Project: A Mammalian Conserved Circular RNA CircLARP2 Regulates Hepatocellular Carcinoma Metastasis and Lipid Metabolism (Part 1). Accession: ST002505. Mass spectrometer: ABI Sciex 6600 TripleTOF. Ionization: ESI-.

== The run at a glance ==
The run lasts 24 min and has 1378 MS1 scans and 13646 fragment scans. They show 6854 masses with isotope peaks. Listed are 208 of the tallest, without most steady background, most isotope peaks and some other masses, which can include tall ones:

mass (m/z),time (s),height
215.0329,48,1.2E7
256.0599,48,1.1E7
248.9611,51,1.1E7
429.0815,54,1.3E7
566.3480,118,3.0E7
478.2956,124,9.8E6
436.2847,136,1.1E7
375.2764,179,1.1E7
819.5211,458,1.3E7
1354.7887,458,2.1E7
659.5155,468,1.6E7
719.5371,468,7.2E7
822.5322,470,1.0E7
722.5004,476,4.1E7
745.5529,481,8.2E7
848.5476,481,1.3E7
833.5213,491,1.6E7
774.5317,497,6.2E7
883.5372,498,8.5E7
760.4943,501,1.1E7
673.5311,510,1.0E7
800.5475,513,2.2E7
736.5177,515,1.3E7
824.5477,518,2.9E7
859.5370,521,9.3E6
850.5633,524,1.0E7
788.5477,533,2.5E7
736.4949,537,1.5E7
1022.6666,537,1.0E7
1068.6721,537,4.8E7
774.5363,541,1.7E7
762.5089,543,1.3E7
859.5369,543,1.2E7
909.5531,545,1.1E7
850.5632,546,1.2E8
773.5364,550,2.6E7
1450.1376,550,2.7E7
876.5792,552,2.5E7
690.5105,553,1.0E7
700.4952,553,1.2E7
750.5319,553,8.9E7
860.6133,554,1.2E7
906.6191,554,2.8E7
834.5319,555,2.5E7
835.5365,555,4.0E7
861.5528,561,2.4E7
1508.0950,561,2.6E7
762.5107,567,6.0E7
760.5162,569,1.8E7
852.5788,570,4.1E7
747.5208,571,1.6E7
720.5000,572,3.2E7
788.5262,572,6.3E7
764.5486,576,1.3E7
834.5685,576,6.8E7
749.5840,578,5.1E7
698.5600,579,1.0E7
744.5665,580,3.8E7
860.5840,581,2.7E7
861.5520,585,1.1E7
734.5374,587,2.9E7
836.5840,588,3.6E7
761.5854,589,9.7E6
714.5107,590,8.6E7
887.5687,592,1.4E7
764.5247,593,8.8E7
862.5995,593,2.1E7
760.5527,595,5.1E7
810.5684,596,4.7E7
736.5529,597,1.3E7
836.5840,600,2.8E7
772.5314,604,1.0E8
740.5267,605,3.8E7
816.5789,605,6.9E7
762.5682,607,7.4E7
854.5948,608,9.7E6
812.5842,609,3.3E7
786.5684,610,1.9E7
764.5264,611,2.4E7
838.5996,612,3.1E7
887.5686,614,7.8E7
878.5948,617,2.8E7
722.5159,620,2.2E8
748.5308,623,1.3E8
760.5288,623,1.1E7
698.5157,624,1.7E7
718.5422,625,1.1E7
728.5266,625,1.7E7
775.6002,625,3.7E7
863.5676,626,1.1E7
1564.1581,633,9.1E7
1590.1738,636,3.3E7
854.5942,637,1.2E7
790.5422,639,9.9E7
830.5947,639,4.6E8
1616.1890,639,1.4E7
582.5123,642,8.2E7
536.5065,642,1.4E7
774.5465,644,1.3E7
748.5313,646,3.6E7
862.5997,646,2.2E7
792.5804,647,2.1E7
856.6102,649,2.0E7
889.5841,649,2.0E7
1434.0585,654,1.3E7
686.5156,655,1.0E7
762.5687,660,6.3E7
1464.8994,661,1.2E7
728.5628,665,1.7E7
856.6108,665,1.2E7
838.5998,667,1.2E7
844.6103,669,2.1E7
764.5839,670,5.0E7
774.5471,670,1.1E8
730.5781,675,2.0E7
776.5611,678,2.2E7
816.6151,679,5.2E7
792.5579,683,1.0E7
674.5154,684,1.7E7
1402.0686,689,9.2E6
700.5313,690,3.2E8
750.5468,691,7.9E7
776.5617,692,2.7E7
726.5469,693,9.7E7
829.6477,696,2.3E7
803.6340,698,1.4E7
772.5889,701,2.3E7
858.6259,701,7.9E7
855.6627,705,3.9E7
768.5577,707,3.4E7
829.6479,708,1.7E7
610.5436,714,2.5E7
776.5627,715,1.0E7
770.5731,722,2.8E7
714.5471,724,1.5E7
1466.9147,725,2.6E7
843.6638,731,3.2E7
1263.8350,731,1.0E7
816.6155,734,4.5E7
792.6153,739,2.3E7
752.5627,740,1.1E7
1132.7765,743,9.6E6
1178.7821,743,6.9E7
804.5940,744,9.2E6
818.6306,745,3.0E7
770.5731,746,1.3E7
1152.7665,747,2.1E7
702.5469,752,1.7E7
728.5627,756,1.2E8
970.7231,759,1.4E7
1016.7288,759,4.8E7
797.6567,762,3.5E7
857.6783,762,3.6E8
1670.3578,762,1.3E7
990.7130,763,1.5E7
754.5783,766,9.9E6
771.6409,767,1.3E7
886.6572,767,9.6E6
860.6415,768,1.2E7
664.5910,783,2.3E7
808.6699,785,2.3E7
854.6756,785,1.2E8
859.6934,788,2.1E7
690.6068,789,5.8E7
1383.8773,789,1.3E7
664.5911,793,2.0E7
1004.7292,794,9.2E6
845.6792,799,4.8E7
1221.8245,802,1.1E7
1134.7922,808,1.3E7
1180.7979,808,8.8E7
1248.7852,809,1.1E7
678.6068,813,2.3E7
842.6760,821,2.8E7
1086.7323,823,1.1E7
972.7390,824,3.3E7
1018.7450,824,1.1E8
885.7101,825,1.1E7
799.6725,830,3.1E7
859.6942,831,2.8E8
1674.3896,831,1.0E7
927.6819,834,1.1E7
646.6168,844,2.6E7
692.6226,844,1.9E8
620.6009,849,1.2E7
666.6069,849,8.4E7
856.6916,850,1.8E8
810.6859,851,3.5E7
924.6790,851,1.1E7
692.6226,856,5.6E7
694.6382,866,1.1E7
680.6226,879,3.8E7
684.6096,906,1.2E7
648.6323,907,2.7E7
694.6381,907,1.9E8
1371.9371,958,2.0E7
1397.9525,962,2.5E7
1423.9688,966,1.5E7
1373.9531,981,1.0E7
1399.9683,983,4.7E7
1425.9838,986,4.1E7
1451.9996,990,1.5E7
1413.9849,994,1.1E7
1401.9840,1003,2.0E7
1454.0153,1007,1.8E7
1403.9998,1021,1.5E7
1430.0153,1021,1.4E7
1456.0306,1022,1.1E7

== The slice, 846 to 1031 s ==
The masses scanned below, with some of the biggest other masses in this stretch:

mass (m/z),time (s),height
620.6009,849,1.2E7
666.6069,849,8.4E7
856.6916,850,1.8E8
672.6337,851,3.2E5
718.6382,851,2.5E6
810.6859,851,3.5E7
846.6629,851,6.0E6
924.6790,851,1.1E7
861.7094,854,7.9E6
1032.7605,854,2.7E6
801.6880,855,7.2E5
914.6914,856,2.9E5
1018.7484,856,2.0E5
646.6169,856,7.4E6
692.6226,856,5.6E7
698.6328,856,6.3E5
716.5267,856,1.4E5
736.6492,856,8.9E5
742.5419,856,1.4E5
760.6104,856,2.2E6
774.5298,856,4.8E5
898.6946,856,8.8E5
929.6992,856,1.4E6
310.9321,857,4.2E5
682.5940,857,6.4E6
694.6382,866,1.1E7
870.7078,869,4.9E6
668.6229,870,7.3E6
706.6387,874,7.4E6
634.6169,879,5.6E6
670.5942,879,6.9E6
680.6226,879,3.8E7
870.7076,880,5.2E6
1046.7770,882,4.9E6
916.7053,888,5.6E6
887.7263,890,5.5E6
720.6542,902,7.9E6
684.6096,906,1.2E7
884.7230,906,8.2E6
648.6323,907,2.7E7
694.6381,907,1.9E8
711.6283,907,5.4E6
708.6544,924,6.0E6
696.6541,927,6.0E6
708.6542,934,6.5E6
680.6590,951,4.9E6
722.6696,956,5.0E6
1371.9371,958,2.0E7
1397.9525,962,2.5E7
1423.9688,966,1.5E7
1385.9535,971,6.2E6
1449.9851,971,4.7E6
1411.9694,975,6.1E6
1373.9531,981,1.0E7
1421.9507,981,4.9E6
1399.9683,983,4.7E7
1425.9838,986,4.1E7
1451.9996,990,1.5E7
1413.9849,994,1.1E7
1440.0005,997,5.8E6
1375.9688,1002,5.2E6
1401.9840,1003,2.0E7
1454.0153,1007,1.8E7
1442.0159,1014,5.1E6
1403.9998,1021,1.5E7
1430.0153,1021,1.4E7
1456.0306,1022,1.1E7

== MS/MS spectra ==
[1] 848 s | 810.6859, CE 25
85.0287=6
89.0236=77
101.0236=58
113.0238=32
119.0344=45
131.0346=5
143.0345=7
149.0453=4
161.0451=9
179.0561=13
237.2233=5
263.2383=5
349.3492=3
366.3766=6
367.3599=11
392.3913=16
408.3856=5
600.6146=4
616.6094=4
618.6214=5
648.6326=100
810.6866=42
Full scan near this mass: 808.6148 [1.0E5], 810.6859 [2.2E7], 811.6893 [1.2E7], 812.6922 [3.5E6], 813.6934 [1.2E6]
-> [M-H]- of HexCer 42:1;O2, C48H93NO8.
Peaks:
- 810.6866 precursor
- 648.6326 C42H82NO3-
- 618.6214 C41H80NO2-
- 408.3856 C26H50NO2-
- 392.3913 C26H50NO-
- 367.3599 C24H47O2-
- 263.2383 C18H31O-
- 237.2233 C16H29O-
- 179.0561 C6H11O6-
- 161.0451 C6H9O5-
- 143.0345 C6H7O4-
- 131.0346 C5H7O4-
- 119.0344 C4H7O4-

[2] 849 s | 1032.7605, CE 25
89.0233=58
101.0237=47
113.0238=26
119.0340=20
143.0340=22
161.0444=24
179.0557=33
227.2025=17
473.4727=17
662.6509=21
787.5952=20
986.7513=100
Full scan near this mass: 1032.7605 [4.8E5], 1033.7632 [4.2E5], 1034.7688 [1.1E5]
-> Ion formula C56H106NO15-; adduct and structure open.

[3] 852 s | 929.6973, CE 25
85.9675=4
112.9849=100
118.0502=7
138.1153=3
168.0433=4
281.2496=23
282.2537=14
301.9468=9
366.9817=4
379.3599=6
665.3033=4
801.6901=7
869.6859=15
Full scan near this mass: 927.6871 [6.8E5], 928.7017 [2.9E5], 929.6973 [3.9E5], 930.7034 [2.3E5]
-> Ion formula probably C49H99N2NaO10P-. Another ion of the same compound would help confirm this.

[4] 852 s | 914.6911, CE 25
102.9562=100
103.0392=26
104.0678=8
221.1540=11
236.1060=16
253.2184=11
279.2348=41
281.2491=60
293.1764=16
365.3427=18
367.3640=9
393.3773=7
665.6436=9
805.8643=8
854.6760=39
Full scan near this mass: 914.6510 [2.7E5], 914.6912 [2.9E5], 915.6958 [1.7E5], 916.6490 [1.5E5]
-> Ion formula probably C51H97NO10P-. A better scan would help confirm this.

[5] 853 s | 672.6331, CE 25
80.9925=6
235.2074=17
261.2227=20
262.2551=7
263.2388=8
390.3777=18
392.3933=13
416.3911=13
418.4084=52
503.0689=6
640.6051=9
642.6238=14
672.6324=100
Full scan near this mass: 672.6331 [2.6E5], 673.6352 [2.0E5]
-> Ion formula C44H82NO3-; adduct and structure open.

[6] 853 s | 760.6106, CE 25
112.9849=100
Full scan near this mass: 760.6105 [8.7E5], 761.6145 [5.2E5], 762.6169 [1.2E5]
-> Ion formula probably C44H83NNaO7-. Another ion of the same compound would help confirm this.

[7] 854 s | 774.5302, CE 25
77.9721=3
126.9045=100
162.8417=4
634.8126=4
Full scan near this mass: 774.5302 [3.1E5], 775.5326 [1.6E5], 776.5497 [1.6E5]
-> Ion formula probably C41H77NO10P-. A better scan would help confirm this. Much of the strong signal is not assigned to this ion.

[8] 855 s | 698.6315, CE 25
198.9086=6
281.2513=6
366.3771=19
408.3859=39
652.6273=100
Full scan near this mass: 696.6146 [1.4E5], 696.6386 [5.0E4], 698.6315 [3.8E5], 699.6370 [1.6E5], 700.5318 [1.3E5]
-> Ion formula C42H84NO6-; adduct and structure open. Class: Sphingolipids.
Peaks:
- 652.6273 C41H82NO4- (loss of CH2O2)
- 408.3859 C26H50NO2-

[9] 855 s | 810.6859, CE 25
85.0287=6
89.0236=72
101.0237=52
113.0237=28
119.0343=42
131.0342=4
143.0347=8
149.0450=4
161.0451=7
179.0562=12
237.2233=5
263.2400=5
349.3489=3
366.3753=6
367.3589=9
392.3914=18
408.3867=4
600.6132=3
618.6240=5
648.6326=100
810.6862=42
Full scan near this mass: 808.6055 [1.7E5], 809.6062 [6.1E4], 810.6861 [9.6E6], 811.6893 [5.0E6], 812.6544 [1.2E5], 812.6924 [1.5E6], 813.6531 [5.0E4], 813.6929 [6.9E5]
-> [M-H]- of HexCer 42:1;O2, C48H93NO8.

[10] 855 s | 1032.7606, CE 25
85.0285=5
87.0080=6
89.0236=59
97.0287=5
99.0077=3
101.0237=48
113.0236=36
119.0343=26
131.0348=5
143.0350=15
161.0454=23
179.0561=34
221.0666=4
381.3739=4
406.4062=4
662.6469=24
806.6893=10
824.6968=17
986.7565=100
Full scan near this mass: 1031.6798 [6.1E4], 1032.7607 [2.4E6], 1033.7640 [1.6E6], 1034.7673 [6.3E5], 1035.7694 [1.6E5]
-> Ion formula C56H106NO15-; adduct and structure open. Class: Sphingolipids.
Peaks:
- 986.7565 C55H104NO13- (loss of CH2O2)
- 806.6893 C49H92NO7-
- 662.6469 C43H84NO3-
- 179.0561 C6H11O6-
- 161.0454 C6H9O5-
- 143.0350 C6H7O4-
- 131.0348 C5H7O4-
- 87.0080 C3H3O3-

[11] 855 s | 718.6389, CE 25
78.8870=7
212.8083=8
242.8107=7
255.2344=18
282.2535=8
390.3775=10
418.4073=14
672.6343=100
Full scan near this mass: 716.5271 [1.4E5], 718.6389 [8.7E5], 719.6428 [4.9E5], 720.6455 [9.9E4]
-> Ion formula C45H84NO5-; adduct and structure open.

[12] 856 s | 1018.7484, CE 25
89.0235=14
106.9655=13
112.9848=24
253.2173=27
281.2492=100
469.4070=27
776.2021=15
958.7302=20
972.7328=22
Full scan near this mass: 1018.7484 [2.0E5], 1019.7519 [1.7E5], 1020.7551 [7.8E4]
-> Ion formula probably C55H104NO15-. A better scan would help confirm this.
Peaks:
- 469.4070 C32H53O2-
- 281.2492 C18H33O2-
- 253.2173 C16H29O2-

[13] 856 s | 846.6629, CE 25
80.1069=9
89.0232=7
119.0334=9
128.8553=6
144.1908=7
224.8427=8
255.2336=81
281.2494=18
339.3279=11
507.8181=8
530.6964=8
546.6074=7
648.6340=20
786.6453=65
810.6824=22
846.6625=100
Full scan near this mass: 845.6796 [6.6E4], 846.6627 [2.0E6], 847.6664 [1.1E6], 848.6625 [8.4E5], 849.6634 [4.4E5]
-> Elutes with scan 1, and the two masses fit one molecule, C48H93NO8, as [M-H]- there and [M+Cl]- here. From this scan alone: C47H93NO9P-; most likely C46H92NO7P as [M+HCOO]-. No structure assigned. Class: Glycerophospholipids. A better scan would help confirm this.
Peaks:
- 846.6625 precursor
- 648.6340 C42H82NO3-
- 339.3279 C22H43O2-
- 281.2494 C18H33O2-
- 255.2336 C16H31O2-

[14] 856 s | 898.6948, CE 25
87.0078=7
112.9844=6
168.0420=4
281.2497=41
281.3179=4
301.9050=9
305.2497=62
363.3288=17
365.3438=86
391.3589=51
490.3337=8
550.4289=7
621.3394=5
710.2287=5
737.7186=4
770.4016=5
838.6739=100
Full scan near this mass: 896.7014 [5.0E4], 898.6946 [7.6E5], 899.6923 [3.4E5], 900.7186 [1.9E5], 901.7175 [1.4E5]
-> Ion formula C51H97NO9P-; adduct and structure open. Class: Glycerophospholipids.
Peaks:
- 838.6739 C49H93NO7P- (loss of C2H4O2)
- 490.3337 C32H44NO3-
- 391.3589 C26H47O2-
- 365.3438 C24H45O2-
- 363.3288 C24H43O2-
- 305.2497 C20H33O2-
- 281.2497 C18H33O2-

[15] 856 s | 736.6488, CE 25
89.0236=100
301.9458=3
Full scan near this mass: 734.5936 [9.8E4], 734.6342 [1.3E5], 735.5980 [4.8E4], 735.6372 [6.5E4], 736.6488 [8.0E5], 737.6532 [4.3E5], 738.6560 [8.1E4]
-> Ion formula probably C45H86NO6-. Another ion of the same compound would help confirm this.

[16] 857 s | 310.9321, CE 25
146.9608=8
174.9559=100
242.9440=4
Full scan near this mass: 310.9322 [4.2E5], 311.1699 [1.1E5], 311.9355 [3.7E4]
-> Likely inorganic or metal-containing ion.

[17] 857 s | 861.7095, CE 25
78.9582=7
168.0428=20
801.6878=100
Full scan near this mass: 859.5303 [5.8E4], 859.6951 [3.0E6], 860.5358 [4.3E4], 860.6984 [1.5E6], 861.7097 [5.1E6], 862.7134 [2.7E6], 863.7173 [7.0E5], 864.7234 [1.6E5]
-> [M+HCOO]- of SM 42:0;O2, C47H97N2O6P.
Peaks:
- 801.6878 C46H94N2O6P- (loss of C2H4O2)
- 168.0428 C4H11NO4P-

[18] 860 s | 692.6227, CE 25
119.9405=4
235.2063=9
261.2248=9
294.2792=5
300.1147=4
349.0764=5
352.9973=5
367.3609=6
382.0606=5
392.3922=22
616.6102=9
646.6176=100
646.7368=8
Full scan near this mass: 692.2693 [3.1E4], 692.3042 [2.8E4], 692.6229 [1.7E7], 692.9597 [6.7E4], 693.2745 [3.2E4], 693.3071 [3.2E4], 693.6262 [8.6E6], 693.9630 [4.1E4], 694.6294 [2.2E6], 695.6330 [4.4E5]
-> Ion formula probably C43H82NO5-. Another ion of the same compound would help confirm this.
Peaks:
- 646.6176 C42H80NO3- (loss of CH2O2)

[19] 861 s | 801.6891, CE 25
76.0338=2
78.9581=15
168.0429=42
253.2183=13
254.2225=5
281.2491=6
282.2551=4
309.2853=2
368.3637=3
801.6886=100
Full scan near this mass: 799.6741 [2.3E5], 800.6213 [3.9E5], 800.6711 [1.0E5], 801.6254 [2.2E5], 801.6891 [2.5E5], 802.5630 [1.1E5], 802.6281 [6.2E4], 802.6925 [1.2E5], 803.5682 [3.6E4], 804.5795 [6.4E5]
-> Elutes with scan 17, whose fragments include this mass, so it may be a piece broken off in the ion source. Going by this scan only: A weak lead: SM 41:0;O2, C46H95N2O6P, [M-H]-.
Peaks:
- 801.6886 precursor
- 281.2491 C18H33O2-
- 253.2183 C16H29O2-
- 168.0429 C4H11NO4P-

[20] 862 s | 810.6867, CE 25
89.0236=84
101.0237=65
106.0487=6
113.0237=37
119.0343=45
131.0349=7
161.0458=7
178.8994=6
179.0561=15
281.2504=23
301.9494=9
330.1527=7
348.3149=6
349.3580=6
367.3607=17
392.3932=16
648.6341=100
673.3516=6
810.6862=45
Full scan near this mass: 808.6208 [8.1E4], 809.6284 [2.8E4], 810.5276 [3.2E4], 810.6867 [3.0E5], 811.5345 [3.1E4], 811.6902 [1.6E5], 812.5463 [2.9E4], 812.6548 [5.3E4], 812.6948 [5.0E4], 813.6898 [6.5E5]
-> Ion formula C48H92NO8-; adduct and structure open.

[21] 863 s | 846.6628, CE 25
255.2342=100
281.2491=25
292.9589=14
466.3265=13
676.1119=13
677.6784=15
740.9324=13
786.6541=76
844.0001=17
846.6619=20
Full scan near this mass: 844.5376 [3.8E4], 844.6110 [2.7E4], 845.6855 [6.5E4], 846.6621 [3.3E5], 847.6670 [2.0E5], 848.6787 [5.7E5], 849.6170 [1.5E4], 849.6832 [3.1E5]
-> This mass peaks at the same time as that of scan 1, and together they fit one molecule, C48H93NO8, as [M-H]- there and [M+Cl]- here. Without that clue: Ion formula probably C47H93NO9P-.
Peaks:
- 846.6619 precursor
- 281.2491 C18H33O2-
- 255.2342 C16H31O2-

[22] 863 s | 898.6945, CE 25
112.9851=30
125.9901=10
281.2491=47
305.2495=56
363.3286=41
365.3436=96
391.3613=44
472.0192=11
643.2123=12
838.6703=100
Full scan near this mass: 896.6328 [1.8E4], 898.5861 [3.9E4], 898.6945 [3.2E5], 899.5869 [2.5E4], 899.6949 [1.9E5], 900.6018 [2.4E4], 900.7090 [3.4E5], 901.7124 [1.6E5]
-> A weak lead: PC O-42:3, C50H96NO7P, [M+HCOO]-.
Peaks:
- 838.6703 C49H93NO7P- (loss of C2H4O2)
- 365.3436 C24H45O2-
- 363.3286 C24H43O2-
- 305.2495 C20H33O2-
- 281.2491 C18H33O2-

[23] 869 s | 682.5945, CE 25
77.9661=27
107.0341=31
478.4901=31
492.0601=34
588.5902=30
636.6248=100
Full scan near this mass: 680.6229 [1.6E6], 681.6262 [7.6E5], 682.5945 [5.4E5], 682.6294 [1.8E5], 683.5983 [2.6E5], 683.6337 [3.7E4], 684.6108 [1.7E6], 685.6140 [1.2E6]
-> Comes out with scan 18, and together they fit one molecule, C42H81NO3, as [M+HCOO]- there and [M+Cl]- here. So this ion is probably C42H81ClNO3-.

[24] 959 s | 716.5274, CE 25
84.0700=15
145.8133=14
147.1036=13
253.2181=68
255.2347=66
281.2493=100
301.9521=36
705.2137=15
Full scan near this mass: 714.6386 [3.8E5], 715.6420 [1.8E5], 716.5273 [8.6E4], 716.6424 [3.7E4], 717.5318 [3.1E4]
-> C39H75NO8P-; most likely C39H76NO8P as [M-H]-. No structure assigned. Class: Glycerophospholipids.
Peaks:
- 281.2493 C18H33O2-
- 255.2347 C16H31O2-
- 253.2181 C16H29O2-
- 147.1036 C7H15O3-

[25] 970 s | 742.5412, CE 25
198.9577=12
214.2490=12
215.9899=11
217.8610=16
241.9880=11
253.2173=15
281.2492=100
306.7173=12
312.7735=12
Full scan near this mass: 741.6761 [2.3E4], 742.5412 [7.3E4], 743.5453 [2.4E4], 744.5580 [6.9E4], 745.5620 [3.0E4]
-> C41H77NO8P-; most likely C41H78NO8P as [M-H]-. No structure assigned. Class: Glycerophospholipids.
Peaks:
- 281.2492 C18H33O2-
- 253.2173 C16H29O2-

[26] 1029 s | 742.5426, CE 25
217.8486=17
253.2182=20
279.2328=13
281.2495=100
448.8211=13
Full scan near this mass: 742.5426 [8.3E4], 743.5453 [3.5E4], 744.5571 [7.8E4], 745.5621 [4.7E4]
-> C41H77NO8P-; most likely C41H78NO8P as [M-H]-. No structure assigned. Class: Glycerophospholipids.
Peaks:
- 281.2495 C18H33O2-
- 253.2182 C16H29O2-

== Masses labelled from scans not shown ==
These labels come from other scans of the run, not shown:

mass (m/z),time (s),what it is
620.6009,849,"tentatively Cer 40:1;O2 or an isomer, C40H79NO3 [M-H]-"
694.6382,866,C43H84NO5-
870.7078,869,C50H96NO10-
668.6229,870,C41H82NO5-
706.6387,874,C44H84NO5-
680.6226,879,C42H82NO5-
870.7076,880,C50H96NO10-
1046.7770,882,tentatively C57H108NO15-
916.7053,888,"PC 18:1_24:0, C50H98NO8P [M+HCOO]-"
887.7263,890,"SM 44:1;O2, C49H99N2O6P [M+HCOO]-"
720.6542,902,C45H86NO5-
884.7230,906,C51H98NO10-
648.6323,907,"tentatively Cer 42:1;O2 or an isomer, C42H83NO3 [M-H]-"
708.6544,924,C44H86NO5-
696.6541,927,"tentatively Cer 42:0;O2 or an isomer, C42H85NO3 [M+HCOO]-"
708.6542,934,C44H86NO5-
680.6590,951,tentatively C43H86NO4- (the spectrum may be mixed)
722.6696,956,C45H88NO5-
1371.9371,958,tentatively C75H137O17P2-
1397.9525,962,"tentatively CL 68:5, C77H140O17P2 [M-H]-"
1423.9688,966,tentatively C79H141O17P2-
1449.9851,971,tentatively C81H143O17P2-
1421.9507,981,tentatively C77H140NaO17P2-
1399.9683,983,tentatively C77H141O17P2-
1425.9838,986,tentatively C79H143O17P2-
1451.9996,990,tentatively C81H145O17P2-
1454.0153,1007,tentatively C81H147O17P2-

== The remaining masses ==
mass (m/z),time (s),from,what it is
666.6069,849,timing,probably [M+HCOO]- of the molecule that gives 620.6009 (tentatively Cer 40:1;O2 or an isomer)
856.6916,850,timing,probably [M+HCOO]- of the molecule that gives 810.6859 (HexCer 42:1;O2)
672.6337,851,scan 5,probably C44H82NO3-
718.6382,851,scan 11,probably C45H84NO5-
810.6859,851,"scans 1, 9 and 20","HexCer 42:1;O2, C48H93NO8 [M-H]-"
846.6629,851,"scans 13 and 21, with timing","probably C46H92NO7P [M+HCOO]-, though it may just be [M+Cl]- of the molecule that gives 810.6859 (HexCer 42:1;O2)"
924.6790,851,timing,probably [M+CF3COO]- of the molecule that gives 810.6859 (HexCer 42:1;O2)
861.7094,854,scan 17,"SM 42:0;O2, C47H97N2O6P [M+HCOO]-"
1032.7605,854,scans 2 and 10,probably C56H106NO15-
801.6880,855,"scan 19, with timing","tentatively SM 41:0;O2, C46H95N2O6P [M-H]-, though it may just be an in-source fragment of the molecule that gives 861.7094 (SM 42:0;O2)"
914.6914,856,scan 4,tentatively C51H97NO10P-
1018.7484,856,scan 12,tentatively C55H104NO15-
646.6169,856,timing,probably [M-H]- of the molecule that gives 692.6226 (tentatively C42H81NO3)
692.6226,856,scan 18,"tentatively C43H82NO5-, which with 646.6169, 682.5940 and 760.6104 fits [M+HCOO]- of C42H81NO3"
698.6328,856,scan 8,C42H84NO6-
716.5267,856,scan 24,probably C39H76NO8P [M-H]-
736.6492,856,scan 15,tentatively C45H86NO6-
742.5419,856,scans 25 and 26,probably C41H78NO8P [M-H]-
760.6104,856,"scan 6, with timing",probably [M+HCOO+HCOONa]- of the molecule that gives 692.6226 (tentatively C42H81NO3)
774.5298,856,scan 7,tentatively C41H77NO10P- (the spectrum may be mixed)
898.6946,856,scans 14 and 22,"tentatively PC O-42:3, C50H96NO7P [M+HCOO]-"
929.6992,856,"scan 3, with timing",probably [M+HCOO+HCOONa]- of the molecule that gives 861.7094 (SM 42:0;O2)
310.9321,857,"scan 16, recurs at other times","probably an inorganic or metal-containing ion (perhaps background, or a peak's tail)"
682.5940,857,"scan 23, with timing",probably [M+Cl]- of the molecule that gives 692.6226 (tentatively C42H81NO3)
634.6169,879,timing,probably [M-H]- of the molecule that gives 680.6226 (C41H81NO3)
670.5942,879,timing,probably [M+Cl]- of the molecule that gives 680.6226 (C41H81NO3)
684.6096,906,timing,probably [M+Cl]- of the molecule that gives 648.6323 (tentatively Cer 42:1;O2 or an isomer)
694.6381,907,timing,probably [M+HCOO]- of the molecule that gives 648.6323 (tentatively Cer 42:1;O2 or an isomer)
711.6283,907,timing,probably [M+NO3]- of the molecule that gives 648.6323 (tentatively Cer 42:1;O2 or an isomer)
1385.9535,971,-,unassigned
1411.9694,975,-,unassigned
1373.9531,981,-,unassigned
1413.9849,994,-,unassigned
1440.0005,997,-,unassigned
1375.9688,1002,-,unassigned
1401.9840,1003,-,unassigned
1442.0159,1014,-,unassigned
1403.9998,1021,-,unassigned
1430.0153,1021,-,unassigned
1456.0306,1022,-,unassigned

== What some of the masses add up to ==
- At 849 s, 2 masses probably come from one molecule, tentatively Cer 40:1;O2 or an isomer (C40H79NO3): 620.6009 [M-H]- and 666.6069 [M+HCOO]-.
- At 851 s, 3 masses probably come from one molecule, HexCer 42:1;O2 (C48H93NO8): 810.6859 [M-H]-, 856.6916 [M+HCOO]- and 924.6790 [M+CF3COO]-.
- At 854 s, 2 masses probably come from one molecule, SM 42:0;O2 (C47H97N2O6P): 861.7094 [M+HCOO]- and 929.6992 [M+HCOO+HCOONa]-.
- At 856 s, 4 masses probably come from one molecule, C42H81NO3: 692.6226 [M+HCOO]-, 646.6169 [M-H]-, 682.5940 [M+Cl]- and 760.6104 [M+HCOO+HCOONa]-.
- At 879 s, 3 masses probably come from one molecule, C41H81NO3: 680.6226 [M+HCOO]-, 634.6169 [M-H]- and 670.5942 [M+Cl]-.
- At 907 s, 4 masses probably come from one molecule, tentatively Cer 42:1;O2 or an isomer (C42H83NO3): 648.6323 [M-H]-, 694.6381 [M+HCOO]-, 684.6096 [M+Cl]- and 711.6283 [M+NO3]-.